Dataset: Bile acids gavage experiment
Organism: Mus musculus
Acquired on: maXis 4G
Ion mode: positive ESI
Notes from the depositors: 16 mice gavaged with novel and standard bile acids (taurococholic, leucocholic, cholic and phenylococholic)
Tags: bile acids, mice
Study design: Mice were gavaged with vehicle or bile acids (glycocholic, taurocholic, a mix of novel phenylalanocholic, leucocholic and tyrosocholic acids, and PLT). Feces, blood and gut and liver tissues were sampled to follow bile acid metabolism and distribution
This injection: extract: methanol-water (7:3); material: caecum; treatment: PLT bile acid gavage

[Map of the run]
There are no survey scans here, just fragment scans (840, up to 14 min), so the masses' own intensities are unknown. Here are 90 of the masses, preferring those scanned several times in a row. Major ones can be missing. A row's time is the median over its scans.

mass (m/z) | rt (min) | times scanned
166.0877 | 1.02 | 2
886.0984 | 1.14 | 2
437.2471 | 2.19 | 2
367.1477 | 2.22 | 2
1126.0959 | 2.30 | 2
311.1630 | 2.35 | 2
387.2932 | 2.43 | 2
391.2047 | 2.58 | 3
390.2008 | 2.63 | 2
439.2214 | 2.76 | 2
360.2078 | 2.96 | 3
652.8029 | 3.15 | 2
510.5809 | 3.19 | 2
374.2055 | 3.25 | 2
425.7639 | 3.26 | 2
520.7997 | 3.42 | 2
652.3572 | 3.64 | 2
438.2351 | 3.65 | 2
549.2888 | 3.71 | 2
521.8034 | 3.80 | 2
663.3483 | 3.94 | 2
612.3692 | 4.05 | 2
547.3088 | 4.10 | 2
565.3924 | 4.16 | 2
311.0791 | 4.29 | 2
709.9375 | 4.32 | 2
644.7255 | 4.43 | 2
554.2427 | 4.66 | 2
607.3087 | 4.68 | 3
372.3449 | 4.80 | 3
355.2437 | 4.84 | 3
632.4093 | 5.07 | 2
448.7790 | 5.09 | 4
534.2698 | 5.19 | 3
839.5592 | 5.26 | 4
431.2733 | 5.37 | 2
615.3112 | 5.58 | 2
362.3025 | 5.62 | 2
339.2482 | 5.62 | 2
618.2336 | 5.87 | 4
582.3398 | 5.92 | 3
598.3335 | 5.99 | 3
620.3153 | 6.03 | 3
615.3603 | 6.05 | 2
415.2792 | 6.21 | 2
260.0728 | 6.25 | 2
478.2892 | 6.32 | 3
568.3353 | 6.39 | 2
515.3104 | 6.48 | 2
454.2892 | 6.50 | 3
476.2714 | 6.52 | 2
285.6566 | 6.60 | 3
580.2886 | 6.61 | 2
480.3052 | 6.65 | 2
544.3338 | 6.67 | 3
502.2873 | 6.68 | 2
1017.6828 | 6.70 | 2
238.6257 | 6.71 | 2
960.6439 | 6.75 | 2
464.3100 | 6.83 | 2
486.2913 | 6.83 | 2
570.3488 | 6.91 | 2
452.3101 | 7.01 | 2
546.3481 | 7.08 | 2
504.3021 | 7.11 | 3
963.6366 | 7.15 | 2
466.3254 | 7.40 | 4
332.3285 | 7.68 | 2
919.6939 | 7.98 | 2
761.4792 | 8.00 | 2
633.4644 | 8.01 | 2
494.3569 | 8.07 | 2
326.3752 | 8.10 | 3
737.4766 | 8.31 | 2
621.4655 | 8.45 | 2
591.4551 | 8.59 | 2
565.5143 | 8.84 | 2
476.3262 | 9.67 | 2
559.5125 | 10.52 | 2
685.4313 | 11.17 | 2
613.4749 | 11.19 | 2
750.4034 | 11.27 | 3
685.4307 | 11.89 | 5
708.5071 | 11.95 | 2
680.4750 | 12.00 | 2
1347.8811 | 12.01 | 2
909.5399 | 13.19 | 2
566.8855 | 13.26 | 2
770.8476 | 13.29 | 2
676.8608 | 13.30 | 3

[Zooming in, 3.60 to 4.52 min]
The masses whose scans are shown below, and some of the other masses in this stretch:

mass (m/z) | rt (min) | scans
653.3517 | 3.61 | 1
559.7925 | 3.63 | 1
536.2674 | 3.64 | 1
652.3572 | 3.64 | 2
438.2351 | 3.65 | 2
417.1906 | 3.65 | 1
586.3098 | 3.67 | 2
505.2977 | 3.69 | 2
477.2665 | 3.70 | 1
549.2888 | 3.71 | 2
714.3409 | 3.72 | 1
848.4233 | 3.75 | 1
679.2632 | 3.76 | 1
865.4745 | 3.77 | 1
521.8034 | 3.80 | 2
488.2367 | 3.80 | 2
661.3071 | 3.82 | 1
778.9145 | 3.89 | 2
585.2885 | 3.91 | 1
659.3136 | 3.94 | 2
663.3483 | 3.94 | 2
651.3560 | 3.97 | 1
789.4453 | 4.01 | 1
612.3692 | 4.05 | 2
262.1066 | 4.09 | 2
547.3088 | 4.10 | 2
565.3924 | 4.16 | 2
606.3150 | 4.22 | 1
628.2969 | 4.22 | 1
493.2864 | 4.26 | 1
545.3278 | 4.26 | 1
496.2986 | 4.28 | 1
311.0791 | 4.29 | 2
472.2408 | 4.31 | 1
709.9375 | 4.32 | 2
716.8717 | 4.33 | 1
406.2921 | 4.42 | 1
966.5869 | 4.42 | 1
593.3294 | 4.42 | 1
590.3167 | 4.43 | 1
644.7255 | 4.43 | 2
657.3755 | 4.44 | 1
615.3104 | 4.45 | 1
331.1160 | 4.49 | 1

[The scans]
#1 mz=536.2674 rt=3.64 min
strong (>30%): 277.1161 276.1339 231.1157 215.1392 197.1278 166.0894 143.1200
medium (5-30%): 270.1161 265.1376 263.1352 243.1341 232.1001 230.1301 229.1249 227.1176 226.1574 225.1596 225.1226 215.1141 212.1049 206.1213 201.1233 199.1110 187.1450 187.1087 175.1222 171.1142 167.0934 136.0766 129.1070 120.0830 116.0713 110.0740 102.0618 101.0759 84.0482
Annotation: Likely formula C25H37N5O8 ([M+H]+, ion C25H38N5O8+).
Assigned peaks: 276.1339 C14H18N3O3+ | 270.1161 C19H14N2+• | 263.1352 C9H19N4O5+ | 243.1341 C11H19N2O4+ | 232.1001 C16H12N2+• | 230.1301 C13H16N3O+ | 227.1176 C14H15N2O+ | 225.1596 C12H21N2O2+ | 225.1226 C9H15N5O2+• | 215.1392 C10H19N2O3+ | 215.1141 C8H15N4O3+ | 212.1049 C11H16O4+• | 201.1233 C9H17N2O3+ | 199.1110 C12H13N3+• | 187.1450 C9H19N2O2+ | 187.1087 C8H15N2O3+ | 136.0766 C8H10NO+ | 116.0713 C5H10NO2+

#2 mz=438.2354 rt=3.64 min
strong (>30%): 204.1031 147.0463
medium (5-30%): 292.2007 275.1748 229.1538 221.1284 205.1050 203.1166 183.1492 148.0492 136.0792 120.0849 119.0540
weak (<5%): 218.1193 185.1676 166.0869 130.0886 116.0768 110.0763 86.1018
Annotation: Tentative composition C25H32N3O4+. A better scan would help confirm this.

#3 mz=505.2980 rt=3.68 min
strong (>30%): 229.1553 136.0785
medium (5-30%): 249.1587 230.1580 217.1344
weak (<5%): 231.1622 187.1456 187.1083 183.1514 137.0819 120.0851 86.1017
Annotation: Tentative composition C26H41N4O6+. A better scan would help confirm this.
Assigned peaks: 229.1553 C11H21N2O3+ | 217.1344 C13H17N2O+

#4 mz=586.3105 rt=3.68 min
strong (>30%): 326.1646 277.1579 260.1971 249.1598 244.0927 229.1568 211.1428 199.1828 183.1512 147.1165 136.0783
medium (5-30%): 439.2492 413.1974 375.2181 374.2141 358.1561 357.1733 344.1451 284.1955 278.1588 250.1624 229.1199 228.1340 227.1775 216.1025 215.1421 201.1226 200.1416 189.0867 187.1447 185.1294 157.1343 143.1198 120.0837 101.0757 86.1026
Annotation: Low-mass fragments fit 157.1343 C8H17N2O+, 147.1165 C11H15+.

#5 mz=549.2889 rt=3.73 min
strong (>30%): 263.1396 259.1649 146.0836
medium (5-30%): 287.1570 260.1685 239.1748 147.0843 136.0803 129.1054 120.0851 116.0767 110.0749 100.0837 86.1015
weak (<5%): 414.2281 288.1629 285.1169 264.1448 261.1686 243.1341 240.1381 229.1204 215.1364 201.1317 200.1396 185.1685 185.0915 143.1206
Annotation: Tentative composition C27H41N4O8+.
Assigned peaks: 287.1570 C8H23N4O7+ | 263.1396 C14H19N2O3+ | 259.1649 C12H23N2O4+ | 239.1748 C13H23N2O2+ | 200.1396 C9H18N3O2+ | 185.0915 C8H13N2O3+ | 146.0836 C9H10N2+•

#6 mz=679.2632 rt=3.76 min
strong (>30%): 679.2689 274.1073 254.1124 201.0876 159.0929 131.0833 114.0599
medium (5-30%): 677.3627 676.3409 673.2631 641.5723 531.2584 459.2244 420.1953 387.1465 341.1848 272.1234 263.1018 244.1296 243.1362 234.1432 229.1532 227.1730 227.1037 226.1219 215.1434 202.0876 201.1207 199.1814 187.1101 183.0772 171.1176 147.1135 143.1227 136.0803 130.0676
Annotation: Low-mass fragments fit 171.1176 C13H15+, 147.1135 C6H15N2O2+.

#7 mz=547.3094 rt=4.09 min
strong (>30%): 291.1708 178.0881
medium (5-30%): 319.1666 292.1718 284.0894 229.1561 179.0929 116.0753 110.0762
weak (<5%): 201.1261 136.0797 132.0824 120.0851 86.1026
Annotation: The ion is C28H43N4O7+. A better scan would help confirm this. Some main peaks are unassigned, so the spectrum may be mixed.

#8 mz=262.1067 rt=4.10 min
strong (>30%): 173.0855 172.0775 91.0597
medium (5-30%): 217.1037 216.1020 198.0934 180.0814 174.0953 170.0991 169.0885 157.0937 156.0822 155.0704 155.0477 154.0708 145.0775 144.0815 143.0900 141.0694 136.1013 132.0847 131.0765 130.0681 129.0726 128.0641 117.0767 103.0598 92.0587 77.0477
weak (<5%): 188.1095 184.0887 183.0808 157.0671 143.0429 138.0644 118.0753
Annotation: Losses from the precursor: CH2O2 + H2O to 198.0934. Low-mass fragments fit 155.0704 C8H11O3+, 144.0815 C10H10N+.

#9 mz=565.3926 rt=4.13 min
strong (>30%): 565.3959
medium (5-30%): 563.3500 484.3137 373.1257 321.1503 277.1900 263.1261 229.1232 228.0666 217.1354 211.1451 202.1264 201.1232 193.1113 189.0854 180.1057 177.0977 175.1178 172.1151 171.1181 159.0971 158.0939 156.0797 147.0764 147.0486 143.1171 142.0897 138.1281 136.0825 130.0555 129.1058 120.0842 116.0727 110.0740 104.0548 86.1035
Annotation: The ion is C30H53N4O6+. A better scan would help confirm this.

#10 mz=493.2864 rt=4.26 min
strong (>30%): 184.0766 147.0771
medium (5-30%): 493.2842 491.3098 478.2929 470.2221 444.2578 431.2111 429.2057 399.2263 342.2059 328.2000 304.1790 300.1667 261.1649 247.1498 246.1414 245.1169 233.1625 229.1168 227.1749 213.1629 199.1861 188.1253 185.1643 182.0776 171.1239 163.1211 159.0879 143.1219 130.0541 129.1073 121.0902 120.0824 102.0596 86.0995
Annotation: Low-mass fragments fit 171.1239 C7H15N4O+, 147.0771 C5H11N2O3+.

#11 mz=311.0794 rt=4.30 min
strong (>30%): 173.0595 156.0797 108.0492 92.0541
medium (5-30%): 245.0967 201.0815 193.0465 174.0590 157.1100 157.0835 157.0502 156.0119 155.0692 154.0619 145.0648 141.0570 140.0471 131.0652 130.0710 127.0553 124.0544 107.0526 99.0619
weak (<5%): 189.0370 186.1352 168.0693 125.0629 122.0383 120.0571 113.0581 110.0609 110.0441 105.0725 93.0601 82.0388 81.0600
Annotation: The ion is C12H15N4O4S+. A better scan would help confirm this.

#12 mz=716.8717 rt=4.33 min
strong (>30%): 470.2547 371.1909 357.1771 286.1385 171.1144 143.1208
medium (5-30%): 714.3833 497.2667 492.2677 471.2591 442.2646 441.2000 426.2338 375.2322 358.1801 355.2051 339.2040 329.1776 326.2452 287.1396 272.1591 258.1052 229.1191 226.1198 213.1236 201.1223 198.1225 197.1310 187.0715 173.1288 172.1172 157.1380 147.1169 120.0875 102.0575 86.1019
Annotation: Low-mass fragments fit 173.1288 C8H17N2O2+, 147.1169 C11H15+.

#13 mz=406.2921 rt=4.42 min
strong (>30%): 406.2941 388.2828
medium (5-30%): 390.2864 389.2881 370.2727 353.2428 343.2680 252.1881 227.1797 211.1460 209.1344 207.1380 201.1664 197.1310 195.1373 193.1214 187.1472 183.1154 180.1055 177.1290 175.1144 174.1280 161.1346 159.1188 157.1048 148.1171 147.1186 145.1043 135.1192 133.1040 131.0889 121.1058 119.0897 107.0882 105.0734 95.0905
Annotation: The ion is C24H40NO4+. A better scan would help confirm this.

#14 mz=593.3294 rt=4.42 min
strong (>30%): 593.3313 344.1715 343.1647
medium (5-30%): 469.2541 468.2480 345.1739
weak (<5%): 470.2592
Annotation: Likely formula C33H44N4O6 ([M+H]+, ion C33H45N4O6+).

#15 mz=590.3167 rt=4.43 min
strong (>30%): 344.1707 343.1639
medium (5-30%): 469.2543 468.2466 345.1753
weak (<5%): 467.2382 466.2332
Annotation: Tentative composition C30H50NNaO7P+. The call may need more than this one scan.

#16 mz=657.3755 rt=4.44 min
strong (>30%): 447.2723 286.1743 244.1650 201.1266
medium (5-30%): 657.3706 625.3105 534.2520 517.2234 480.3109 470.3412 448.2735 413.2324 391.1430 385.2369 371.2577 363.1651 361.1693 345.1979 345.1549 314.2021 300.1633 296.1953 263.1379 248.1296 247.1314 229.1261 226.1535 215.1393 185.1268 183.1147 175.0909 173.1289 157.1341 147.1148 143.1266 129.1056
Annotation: Low-mass fragments fit 173.1289 C8H17N2O2+, 157.1341 C8H17N2O+.

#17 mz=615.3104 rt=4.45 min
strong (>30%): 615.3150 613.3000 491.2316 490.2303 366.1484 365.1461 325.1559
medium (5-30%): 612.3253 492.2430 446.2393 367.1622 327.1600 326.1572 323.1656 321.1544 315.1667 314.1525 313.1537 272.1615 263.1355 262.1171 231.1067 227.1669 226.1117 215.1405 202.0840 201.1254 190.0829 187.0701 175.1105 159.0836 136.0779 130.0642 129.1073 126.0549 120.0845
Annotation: Elutes with scan 14, and the two masses fit one molecule, C33H44N4O6, as [M+H]+ there and [M+Na]+ here. Tentatively Urobilinogen, CCC1=C(C)C(Cc2[nH]c(Cc3[nH]c(CC4NC(=O)C(C)=C4CC)c(C)c3CCC(=O)O)c(CCC(=O)O)c2C)NC1=O (C33H44N4O6, [M+Na]+).
Structure candidates for C33H44N4O6 [M+Na]+, most likely first: Urobilinogen, CCC1=C(C)C(Cc2[nH]c(Cc3[nH]c(CC4NC(=O)C(C)=C4CC)c(C)c3CCC(=O)O)c(CCC(=O)O)c2C)NC1=O: 58% | CCC1=C(C)C(Cc2[nH]c(Cc3[nH]c(CC4NC(=O)C(CC)=C4C)c(C)c3CCC(=O)O)c(CCC(=O)O)c2C)NC1=O: 5% | something else: 37%
Assigned peaks: 615.3150 precursor | 492.2430 C32H32N2O3+• | 490.2303 C26H33N3NaO5+ | 446.2393 C22H35N2NaO6+• | 323.1656 C21H23O3+ | 321.1544 C13H22N4NaO4+ | 315.1667 C13H23N4O5+ | 314.1525 C20H21NNaO+ | 263.1355 C9H19N4O5+ | 262.1171 C11H17N3NaO3+ | 231.1067 C6H16N4NaO4+ | 215.1405 C13H20NaO+ | 202.0840 C10H13NNaO2+ | 201.1254 C12H18NaO+ | 190.0829 C6H12N3O4+ | 187.0701 C5H12N2NaO4+ | 126.0549 C6H8NO2+

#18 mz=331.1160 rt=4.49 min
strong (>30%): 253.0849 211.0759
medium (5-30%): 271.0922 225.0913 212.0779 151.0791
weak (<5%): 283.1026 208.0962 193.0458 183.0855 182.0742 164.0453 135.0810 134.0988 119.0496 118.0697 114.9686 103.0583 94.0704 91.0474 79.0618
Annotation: Tentative composition C18H19O6+. This ion alone may not settle the call.
Assigned peaks: 225.0913 C15H13O2+ | 211.0759 C14H11O2+

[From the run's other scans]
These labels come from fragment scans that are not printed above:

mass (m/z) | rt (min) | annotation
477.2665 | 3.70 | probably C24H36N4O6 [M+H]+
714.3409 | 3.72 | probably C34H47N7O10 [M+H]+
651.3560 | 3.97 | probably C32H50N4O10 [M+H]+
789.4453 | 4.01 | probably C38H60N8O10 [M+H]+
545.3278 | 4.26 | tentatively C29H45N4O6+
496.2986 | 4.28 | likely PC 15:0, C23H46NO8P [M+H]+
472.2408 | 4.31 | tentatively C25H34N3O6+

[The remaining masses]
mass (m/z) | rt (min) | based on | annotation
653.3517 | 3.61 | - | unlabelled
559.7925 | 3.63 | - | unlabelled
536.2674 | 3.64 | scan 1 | probably C25H37N5O8 [M+H]+
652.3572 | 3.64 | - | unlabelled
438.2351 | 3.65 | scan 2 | tentatively C25H32N3O4+
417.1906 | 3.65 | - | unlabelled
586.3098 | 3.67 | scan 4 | unlabelled
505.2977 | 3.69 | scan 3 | tentatively C26H41N4O6+
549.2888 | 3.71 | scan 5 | tentatively C27H41N4O8+
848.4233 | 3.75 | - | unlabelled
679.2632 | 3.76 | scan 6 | unlabelled
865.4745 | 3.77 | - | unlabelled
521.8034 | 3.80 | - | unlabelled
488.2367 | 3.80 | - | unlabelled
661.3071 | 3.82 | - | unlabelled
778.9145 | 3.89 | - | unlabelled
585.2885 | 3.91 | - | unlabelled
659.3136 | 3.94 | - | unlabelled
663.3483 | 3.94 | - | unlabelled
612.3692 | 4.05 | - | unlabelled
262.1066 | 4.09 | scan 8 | unlabelled
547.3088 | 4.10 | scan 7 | probably C28H43N4O7+ (the spectrum may be mixed)
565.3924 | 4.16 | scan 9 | probably C30H53N4O6+
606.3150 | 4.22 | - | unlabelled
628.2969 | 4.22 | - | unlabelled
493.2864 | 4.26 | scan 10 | unlabelled
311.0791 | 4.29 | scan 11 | probably C12H15N4O4S+
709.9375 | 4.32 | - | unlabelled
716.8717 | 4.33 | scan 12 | unlabelled
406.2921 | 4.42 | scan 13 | probably C24H40NO4+
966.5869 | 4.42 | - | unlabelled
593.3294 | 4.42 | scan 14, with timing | probably [M+H]+ of the molecule that gives 615.3104 (tentatively Urobilinogen)
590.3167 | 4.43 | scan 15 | tentatively C30H50NNaO7P+
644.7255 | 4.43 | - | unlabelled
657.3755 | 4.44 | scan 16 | unlabelled
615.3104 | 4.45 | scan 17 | tentatively Urobilinogen, C33H44N4O6 [M+Na]+
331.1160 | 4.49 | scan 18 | tentatively C18H19O6+

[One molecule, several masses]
- At 4.45 min, 2 masses probably come from one molecule, tentatively Urobilinogen (C33H44N4O6): 615.3104 [M+Na]+ and 593.3294 [M+H]+.